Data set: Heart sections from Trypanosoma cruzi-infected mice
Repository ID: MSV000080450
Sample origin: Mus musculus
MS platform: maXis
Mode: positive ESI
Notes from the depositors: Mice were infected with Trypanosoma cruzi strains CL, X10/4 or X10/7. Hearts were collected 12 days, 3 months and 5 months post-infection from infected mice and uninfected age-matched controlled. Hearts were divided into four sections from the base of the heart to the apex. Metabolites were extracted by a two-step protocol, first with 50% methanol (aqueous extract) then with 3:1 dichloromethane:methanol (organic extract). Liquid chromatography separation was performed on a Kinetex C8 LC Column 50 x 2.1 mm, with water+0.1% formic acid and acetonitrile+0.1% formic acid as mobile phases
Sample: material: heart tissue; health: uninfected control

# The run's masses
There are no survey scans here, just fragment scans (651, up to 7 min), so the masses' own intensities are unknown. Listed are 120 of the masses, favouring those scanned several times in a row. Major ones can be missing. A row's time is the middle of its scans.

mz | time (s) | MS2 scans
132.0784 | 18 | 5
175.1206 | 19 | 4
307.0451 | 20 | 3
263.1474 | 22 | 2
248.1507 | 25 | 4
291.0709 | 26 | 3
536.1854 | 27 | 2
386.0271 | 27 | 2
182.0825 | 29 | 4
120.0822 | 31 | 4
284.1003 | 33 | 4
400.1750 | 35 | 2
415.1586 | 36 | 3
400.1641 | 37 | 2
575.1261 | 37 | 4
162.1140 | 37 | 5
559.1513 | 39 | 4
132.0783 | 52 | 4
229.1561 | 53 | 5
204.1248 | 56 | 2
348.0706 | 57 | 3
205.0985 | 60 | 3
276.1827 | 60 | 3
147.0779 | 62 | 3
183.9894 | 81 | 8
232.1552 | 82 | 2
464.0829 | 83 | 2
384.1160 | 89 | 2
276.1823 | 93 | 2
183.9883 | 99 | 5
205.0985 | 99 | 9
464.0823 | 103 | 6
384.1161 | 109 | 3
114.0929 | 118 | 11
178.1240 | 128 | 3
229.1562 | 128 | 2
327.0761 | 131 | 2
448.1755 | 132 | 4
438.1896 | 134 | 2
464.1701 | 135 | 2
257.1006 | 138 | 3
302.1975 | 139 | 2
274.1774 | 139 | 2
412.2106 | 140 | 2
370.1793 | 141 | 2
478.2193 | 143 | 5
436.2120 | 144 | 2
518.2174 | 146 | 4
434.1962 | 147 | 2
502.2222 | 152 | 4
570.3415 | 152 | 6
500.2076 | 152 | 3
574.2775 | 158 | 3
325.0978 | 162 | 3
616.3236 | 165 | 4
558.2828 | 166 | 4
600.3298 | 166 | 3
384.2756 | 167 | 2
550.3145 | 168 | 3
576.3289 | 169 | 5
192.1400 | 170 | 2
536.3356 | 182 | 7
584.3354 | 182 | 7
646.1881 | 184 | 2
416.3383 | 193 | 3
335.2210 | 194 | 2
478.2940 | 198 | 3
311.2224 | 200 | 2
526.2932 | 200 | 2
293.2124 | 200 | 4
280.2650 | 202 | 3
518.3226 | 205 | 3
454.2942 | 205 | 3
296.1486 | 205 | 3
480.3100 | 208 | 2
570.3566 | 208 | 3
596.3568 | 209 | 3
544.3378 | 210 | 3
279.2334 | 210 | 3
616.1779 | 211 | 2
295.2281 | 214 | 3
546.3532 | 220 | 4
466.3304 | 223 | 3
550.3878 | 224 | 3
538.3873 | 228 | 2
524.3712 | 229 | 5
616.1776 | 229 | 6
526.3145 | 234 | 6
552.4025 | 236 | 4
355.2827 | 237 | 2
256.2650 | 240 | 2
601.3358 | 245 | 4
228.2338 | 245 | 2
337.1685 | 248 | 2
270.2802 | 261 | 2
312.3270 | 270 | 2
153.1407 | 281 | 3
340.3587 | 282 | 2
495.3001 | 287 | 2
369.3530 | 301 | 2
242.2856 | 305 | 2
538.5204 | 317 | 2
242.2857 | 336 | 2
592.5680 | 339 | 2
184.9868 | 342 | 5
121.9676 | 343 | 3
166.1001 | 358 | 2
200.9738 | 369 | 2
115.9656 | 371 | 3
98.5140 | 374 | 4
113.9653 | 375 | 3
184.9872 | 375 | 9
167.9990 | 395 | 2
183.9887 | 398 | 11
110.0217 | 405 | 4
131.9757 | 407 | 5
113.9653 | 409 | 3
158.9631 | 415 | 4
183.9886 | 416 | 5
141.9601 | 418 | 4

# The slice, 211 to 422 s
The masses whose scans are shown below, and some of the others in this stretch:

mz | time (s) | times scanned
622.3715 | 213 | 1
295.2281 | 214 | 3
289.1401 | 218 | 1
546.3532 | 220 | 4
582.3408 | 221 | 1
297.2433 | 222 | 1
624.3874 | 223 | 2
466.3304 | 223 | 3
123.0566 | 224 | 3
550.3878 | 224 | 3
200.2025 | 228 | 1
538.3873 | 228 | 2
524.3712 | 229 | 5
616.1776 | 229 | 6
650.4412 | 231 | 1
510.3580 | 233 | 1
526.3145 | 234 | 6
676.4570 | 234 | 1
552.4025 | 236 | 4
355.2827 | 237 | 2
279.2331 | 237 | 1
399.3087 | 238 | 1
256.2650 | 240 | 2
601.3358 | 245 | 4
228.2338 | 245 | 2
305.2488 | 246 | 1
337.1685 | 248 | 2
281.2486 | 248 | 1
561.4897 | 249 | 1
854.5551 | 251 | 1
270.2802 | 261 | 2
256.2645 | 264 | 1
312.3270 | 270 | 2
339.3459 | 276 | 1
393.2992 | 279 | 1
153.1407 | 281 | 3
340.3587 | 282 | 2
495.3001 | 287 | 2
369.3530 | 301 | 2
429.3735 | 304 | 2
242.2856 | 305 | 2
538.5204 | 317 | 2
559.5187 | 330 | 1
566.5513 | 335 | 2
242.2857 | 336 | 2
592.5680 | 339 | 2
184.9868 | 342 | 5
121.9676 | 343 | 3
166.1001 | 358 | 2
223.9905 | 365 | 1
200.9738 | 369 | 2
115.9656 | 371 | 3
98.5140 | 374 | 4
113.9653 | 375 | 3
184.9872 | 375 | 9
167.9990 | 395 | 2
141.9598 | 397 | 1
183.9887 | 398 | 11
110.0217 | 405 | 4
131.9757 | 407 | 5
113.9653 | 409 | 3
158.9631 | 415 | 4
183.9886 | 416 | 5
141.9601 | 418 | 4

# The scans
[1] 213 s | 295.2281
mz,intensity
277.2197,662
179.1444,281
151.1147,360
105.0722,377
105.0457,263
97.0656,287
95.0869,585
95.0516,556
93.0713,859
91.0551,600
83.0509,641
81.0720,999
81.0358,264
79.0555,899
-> Ion formula probably C18H31O3+. (p = 0.80).
Peak formulas, by exact mass:
m/z 277.2197 C18H29O2+
m/z 179.1444 C12H19O+
m/z 151.1147 C10H15O+
m/z 105.0722 C8H9+
m/z 97.0656 C6H9O+
m/z 95.0869 C7H11+
m/z 95.0516 C6H7O+
m/z 93.0713 C7H9+
m/z 91.0551 C7H7+
m/z 83.0509 C5H7O+
m/z 81.0720 C6H9+
m/z 81.0358 C5H5O+
m/z 79.0555 C6H7+

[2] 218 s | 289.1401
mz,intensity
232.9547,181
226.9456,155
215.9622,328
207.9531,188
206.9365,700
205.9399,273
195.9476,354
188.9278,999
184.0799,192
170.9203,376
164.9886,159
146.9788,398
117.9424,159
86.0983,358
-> Fragments with one fitting formula: 86.0983 C5H12N+.

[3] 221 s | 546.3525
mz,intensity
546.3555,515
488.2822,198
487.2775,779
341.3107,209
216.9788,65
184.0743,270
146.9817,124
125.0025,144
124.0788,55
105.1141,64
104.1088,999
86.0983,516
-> C26H54NO7P, [M+Na]+: LPC 18:0 or an isomer (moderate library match). Branching and the place of the chain on the backbone are not determined.
Peak formulas, by exact mass:
m/z 546.3555 C26H54NNaO7P+ precursor
m/z 487.2775 C23H45NaO7P+
m/z 146.9817 C2H5NaO4P+
m/z 104.1088 C5H14NO+
m/z 86.0983 C5H12N+

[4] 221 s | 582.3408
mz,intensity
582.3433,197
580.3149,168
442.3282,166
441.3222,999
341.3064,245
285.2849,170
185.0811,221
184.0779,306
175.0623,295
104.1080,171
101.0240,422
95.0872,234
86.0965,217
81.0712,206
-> Composition C27H53NO10P+; not identified further. (p = 0.99).
Peak formulas, by exact mass:
m/z 582.3433 C27H53NO10P+ precursor
m/z 441.3222 C25H45O6+
m/z 341.3064 C21H41O3+
m/z 185.0811 C9H13O4+
m/z 184.0779 C12H10NO+
m/z 175.0623 C7H11O5+
m/z 104.1080 C5H14NO+
m/z 101.0240 C4H5O3+
m/z 95.0872 C7H11+
m/z 86.0965 C5H12N+
m/z 81.0712 C6H9+

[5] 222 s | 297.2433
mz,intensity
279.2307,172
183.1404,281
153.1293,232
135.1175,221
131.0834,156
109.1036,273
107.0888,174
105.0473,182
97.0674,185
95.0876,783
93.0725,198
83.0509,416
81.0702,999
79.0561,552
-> Composition C18H33O3+; not identified further. (p = 1.00).
Peak formulas, by exact mass:
m/z 183.1404 C11H19O2+
m/z 153.1293 C10H17O+
m/z 135.1175 C10H15+
m/z 109.1036 C8H13+
m/z 97.0674 C6H9O+
m/z 95.0876 C7H11+
m/z 93.0725 C7H9+
m/z 83.0509 C5H7O+
m/z 81.0702 C6H9+
m/z 79.0561 C6H7+

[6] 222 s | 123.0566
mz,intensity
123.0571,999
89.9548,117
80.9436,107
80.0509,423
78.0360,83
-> Likely formula C6H6N2O ([M+H]+, ion C6H7N2O+). (p = 0.92).
Peak formulas, by exact mass:
m/z 123.0571 C6H7N2O+ precursor
m/z 80.0509 C5H6N+
m/z 78.0360 C5H4N+
Chance of each structure for C6H6N2O [M+H]+:
Nicotinamide, NC(=O)c1cccnc1, p=38%
Isonicotinamide, NC(=O)c1ccncc1, p=12%
4H-pyrrolo[1,2-e][1,2,5]oxadiazine, C1=NOc2cccn2C1, p=4%
other, p=46%

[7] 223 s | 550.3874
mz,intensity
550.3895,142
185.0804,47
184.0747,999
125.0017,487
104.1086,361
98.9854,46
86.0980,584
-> Level 3: LPC 20:1 | C28H56NO7P | [M+H]+.
Peak formulas, by exact mass:
m/z 550.3895 C28H57NO7P+ precursor
m/z 184.0747 C5H15NO4P+
m/z 125.0017 C2H6O4P+
m/z 104.1086 C5H14NO+
m/z 98.9854 H4O4P+
m/z 86.0980 C5H12N+

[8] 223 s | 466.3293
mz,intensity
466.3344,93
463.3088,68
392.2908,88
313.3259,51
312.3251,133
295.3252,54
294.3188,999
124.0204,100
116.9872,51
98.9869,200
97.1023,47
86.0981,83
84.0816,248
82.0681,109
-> Likely the lipid LPE O-18:1 (C23H48NO6P, [M+H]+). (p = 0.84).
Peak formulas, by exact mass:
m/z 466.3344 C23H49NO6P+ precursor
m/z 392.2908 C20H43NO4P+
m/z 312.3251 C20H42NO+
m/z 294.3188 C20H40N+
m/z 97.1023 C7H13+
m/z 86.0981 C5H12N+
m/z 84.0816 C5H10N+

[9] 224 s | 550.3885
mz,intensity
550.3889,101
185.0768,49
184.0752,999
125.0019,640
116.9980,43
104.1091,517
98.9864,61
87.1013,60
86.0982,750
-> LPC 20:1, C28H56NO7P, [M+H]+; lysophosphatidylcholine by its class-specific fragments. Double-bond position and branching are not determined.
Peak formulas, by exact mass:
m/z 550.3889 C28H57NO7P+ precursor
m/z 125.0019 C2H6O4P+
m/z 104.1091 C5H14NO+
m/z 98.9864 H4O4P+
m/z 86.0982 C5H12N+

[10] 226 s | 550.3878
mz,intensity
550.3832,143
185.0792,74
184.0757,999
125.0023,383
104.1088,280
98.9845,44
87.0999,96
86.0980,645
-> LPC 20:1, C28H56NO7P, [M+H]+; lysophosphatidylcholine by its class-specific fragments. Double-bond position and branching are not determined.
Peak formulas, by exact mass:
m/z 125.0023 C2H6O4P+
m/z 104.1088 C5H14NO+
m/z 98.9845 H4O4P+
m/z 86.0980 C5H12N+

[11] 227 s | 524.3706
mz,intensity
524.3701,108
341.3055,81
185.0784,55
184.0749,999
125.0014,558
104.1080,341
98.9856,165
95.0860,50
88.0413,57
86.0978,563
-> Lipid LPC 18:0 (C26H54NO7P, [M+H]+), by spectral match. The spectrum gives chain length, not branching or attachment site.
Peak formulas, by exact mass:
m/z 524.3701 C26H55NO7P+ precursor
m/z 341.3055 C21H41O3+
m/z 184.0749 C5H15NO4P+
m/z 125.0014 C2H6O4P+
m/z 104.1080 C5H14NO+
m/z 98.9856 H4O4P+
m/z 95.0860 C7H11+
m/z 88.0413 C3H6NO2+
m/z 86.0978 C5H12N+

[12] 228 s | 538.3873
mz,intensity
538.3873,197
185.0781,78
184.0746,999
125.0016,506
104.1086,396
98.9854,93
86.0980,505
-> LPC 19:0, C27H56NO7P, [M+H]+; lysophosphatidylcholine by its class-specific fragments. The spectrum gives chain length, not branching or attachment site.
Peak formulas, by exact mass:
m/z 538.3873 C27H57NO7P+ precursor
m/z 184.0746 C5H15NO4P+
m/z 125.0016 C2H6O4P+
m/z 104.1086 C5H14NO+
m/z 98.9854 H4O4P+
m/z 86.0980 C5H12N+

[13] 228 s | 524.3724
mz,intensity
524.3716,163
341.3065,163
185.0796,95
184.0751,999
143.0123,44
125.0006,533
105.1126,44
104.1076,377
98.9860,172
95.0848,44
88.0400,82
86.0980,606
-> LPC 18:0, C26H54NO7P, [M+H]+; lysophosphatidylcholine by its class-specific fragments. The spectrum gives chain length, not branching or attachment site.
Peak formulas, by exact mass:
m/z 524.3716 C26H55NO7P+ precursor
m/z 341.3065 C21H41O3+
m/z 125.0006 C2H6O4P+
m/z 104.1076 C5H14NO+
m/z 98.9860 H4O4P+
m/z 95.0848 C7H11+
m/z 88.0400 C3H6NO2+
m/z 86.0980 C5H12N+

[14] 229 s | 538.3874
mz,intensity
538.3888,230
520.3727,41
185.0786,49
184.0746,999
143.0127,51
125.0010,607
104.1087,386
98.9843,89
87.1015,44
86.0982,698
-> [M+H]+ of LPC 19:0, C27H56NO7P (rule-based lipid annotation). The spectrum gives chain length, not branching or attachment site.
Peak formulas, by exact mass:
m/z 538.3888 C27H57NO7P+ precursor
m/z 184.0746 C5H15NO4P+
m/z 125.0010 C2H6O4P+
m/z 104.1087 C5H14NO+
m/z 98.9843 H4O4P+
m/z 86.0982 C5H12N+

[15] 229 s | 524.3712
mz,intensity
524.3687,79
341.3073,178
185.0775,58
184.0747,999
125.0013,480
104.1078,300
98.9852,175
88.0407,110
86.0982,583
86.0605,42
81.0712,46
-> Level 3: LPC 18:0 | C26H54NO7P | [M+H]+.
Peak formulas, by exact mass:
m/z 341.3073 C21H41O3+
m/z 184.0747 C5H15NO4P+
m/z 125.0013 C2H6O4P+
m/z 104.1078 C5H14NO+
m/z 98.9852 H4O4P+
m/z 88.0407 C3H6NO2+
m/z 86.0982 C5H12N+
m/z 86.0605 C4H8NO+
m/z 81.0712 C6H9+

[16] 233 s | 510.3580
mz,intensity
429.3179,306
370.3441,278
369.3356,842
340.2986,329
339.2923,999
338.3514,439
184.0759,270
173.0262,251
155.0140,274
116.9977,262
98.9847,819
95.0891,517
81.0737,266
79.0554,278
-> Ion formula probably C25H53NO7P+. (p = 0.54).
Peak formulas, by exact mass:
m/z 429.3179 C24H46O4P+
m/z 369.3356 C23H45O3+
m/z 339.2923 C21H39O3+
m/z 98.9847 H4O4P+
m/z 79.0554 C6H7+

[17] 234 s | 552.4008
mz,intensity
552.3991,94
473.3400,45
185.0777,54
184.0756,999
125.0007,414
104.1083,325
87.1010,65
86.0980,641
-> Likely formula C28H58NO7P ([M+H]+, ion C28H59NO7P+). (p = 0.94).
Peak formulas, by exact mass:
m/z 473.3400 C26H50O5P+
m/z 125.0007 C2H6O4P+
m/z 104.1083 C5H14NO+
m/z 86.0980 C5H12N+

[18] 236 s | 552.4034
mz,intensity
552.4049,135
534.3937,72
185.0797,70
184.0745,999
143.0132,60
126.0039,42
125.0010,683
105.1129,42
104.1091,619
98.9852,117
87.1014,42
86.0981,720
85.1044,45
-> LPC 20:0, C28H58NO7P, [M+H]+; lysophosphatidylcholine by its class-specific fragments. Branching and the place of the chain on the backbone are not determined.
Peak formulas, by exact mass:
m/z 552.4049 C28H59NO7P+ precursor
m/z 534.3937 C28H57NO6P+
m/z 184.0745 C5H15NO4P+
m/z 125.0010 C2H6O4P+
m/z 104.1091 C5H14NO+
m/z 98.9852 H4O4P+
m/z 86.0981 C5H12N+

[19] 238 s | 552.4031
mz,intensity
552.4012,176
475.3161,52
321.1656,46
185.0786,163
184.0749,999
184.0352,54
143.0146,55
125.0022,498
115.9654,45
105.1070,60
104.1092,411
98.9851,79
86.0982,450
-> Fragments are those of a lysophosphatidylcholine. Mass fits LPC 20:0, C28H58NO7P, as [M+H]+.
Peak formulas, by exact mass:
m/z 552.4012 C28H59NO7P+ precursor
m/z 184.0749 C5H15NO4P+
m/z 125.0022 C2H6O4P+
m/z 104.1092 C5H14NO+
m/z 98.9851 H4O4P+
m/z 86.0982 C5H12N+

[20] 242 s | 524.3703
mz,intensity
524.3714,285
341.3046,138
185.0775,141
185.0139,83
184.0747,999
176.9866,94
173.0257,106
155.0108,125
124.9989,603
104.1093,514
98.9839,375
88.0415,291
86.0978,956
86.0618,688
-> Composition C26H55NO7P+; not identified further. (p = 1.00). Class: Glycerophospholipids.
Peak formulas, by exact mass:
m/z 524.3714 C26H55NO7P+ precursor
m/z 341.3046 C21H41O3+
m/z 184.0747 C5H15NO4P+
m/z 155.0108 C3H8O5P+
m/z 124.9989 C2H6O4P+
m/z 104.1093 C5H14NO+
m/z 98.9839 H4O4P+
m/z 88.0415 C3H6NO2+
m/z 86.0978 C5H12N+
m/z 86.0618 C4H8NO+

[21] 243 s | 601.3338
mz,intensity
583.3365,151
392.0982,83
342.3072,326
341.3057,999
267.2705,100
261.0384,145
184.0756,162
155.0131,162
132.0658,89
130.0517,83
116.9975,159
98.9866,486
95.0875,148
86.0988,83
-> Tentatively the lipid LPI 18:0 (C27H53O12P, [M+H]+). (p = 0.59).
Peak formulas, by exact mass:
m/z 341.3057 C21H41O3+
m/z 267.2705 C18H35O+
m/z 98.9866 H4O4P+
m/z 95.0875 C7H11+

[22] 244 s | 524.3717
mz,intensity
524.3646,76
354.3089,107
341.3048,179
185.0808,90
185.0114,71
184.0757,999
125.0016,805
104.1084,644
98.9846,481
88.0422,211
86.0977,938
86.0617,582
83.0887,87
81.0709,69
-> Fragments are those of a lysophosphatidylcholine. Mass fits LPC 18:0, C26H54NO7P, as [M+H]+.
Peak formulas, by exact mass:
m/z 341.3048 C21H41O3+
m/z 125.0016 C2H6O4P+
m/z 104.1084 C5H14NO+
m/z 98.9846 H4O4P+
m/z 86.0977 C5H12N+
m/z 86.0617 C4H8NO+
m/z 81.0709 C6H9+

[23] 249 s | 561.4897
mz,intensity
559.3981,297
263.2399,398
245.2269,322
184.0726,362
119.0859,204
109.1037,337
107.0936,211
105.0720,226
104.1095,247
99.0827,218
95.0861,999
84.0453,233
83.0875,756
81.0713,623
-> Fragments with one fitting formula: 109.1037 C8H13+, 104.1095 C5H14NO+, 83.0875 C6H11+, 81.0713 C6H9+. Candidate ion formulas, none certain: C31H65N2O6+ 0.20.

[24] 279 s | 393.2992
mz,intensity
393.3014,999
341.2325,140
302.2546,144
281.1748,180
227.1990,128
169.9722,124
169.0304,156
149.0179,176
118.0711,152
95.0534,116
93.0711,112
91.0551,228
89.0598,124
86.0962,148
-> Fragments with one fitting formula: 93.0711 C7H9+, 89.0598 C4H9O2+, 86.0962 C5H12N+.

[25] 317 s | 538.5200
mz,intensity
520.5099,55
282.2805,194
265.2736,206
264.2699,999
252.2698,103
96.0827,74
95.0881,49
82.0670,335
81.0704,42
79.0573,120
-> Level 3: Cer 18:1;O2/16:0 | C34H67NO3 | [M+H]+. Double-bond positions are not determined.
Peak formulas, by exact mass:
m/z 520.5099 C34H66NO2+
m/z 282.2805 C18H36NO+
m/z 264.2699 C18H34N+
m/z 252.2698 C17H34N+
m/z 96.0827 C6H10N+
m/z 95.0881 C7H11+
m/z 82.0670 C5H8N+
m/z 81.0704 C6H9+

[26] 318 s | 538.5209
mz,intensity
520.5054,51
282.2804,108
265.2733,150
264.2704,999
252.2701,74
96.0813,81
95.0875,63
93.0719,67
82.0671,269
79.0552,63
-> The fragments point to ceramide: Cer 18:1;O2/16:0, C34H67NO3, [M+H]+.
Peak formulas, by exact mass:
m/z 282.2804 C18H36NO+
m/z 264.2704 C18H34N+
m/z 252.2701 C17H34N+
m/z 96.0813 C6H10N+
m/z 95.0875 C7H11+
m/z 93.0719 C7H9+
m/z 82.0671 C5H8N+
m/z 79.0552 C6H7+

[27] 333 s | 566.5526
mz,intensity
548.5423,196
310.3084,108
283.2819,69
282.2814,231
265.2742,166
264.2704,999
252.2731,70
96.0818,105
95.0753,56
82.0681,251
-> The fragments point to ceramide: Cer 18:1;O2/18:0, C36H71NO3, [M+H]+.
Peak formulas, by exact mass:
m/z 548.5423 C36H70NO2+
m/z 282.2814 C18H36NO+
m/z 264.2704 C18H34N+
m/z 252.2731 C17H34N+
m/z 96.0818 C6H10N+

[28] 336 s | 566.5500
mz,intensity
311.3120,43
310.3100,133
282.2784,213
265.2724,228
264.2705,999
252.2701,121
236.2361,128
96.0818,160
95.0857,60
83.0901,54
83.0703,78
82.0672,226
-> Likely the lipid Cer 36:1;O2 (C36H71NO3, [M+H]+). (p = 0.88).
Peak formulas, by exact mass:
m/z 310.3100 C20H40NO+
m/z 282.2784 C18H36NO+
m/z 264.2705 C18H34N+
m/z 252.2701 C17H34N+
m/z 96.0818 C6H10N+
m/z 95.0857 C7H11+
m/z 82.0672 C5H8N+

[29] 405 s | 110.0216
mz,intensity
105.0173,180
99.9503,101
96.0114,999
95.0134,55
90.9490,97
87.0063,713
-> Likely inorganic or metal-containing ion. A better scan would help confirm this. (p = 0.90)

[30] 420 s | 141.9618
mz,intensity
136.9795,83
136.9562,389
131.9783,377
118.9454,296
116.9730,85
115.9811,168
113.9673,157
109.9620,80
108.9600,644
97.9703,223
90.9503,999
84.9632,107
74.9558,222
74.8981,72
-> Likely inorganic or metal-containing ion. (p = 0.80)

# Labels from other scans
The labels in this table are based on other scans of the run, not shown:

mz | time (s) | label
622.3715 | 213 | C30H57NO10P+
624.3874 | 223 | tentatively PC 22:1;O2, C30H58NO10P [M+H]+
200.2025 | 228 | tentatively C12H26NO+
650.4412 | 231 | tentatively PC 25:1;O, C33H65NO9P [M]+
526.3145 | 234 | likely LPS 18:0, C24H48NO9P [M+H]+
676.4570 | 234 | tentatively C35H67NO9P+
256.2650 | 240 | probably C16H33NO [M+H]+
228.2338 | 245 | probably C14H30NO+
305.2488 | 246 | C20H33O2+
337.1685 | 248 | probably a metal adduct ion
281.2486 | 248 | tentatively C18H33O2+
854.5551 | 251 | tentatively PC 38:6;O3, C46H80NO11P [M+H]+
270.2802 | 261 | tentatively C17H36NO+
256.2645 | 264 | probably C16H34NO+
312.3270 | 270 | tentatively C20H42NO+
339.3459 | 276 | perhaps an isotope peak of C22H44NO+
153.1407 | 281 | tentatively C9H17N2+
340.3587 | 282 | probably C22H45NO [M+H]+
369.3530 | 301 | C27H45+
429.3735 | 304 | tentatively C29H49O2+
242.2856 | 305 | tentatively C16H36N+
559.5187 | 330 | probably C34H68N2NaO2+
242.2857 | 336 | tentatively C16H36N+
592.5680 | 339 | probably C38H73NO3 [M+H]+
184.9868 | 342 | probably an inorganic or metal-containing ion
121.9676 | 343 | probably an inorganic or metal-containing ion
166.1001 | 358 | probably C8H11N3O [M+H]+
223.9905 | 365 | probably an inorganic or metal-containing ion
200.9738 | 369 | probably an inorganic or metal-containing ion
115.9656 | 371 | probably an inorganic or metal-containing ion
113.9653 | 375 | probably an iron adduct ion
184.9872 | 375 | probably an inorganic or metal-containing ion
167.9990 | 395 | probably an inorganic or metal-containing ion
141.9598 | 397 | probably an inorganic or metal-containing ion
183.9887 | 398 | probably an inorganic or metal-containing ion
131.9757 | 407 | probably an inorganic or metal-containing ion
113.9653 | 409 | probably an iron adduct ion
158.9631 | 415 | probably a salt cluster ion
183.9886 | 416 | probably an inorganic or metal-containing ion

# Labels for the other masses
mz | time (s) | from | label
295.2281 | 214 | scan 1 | tentatively C18H31O3+
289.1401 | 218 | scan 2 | unknown
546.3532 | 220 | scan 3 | tentatively LPC 18:0 or an isomer, C26H54NO7P [M+Na]+
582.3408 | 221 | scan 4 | C27H53NO10P+
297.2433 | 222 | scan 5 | C18H33O3+
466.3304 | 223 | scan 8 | likely LPE O-18:1, C23H48NO6P [M+H]+
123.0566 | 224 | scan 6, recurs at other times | probably C6H6N2O [M+H]+ (perhaps background, or a peak's tail)
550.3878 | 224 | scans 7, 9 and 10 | LPC 20:1, C28H56NO7P [M+H]+
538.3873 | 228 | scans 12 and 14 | LPC 19:0, C27H56NO7P [M+H]+
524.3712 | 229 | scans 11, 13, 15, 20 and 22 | putatively LPC 18:0, C26H54NO7P [M+H]+
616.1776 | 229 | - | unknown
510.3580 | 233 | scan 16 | tentatively C25H53NO7P+
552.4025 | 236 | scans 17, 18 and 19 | LPC 20:0, C28H58NO7P [M+H]+
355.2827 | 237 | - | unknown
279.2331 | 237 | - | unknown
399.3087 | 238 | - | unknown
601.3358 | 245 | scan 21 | tentatively LPI 18:0, C27H53O12P [M+H]+
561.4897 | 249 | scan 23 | unknown
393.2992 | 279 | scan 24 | unknown
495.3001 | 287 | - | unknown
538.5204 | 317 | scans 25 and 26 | Cer 18:1;O2/16:0, C34H67NO3 [M+H]+
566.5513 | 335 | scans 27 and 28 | Cer 18:1;O2/18:0, C36H71NO3 [M+H]+
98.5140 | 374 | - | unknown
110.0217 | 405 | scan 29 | probably an inorganic or metal-containing ion
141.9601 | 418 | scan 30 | probably an inorganic or metal-containing ion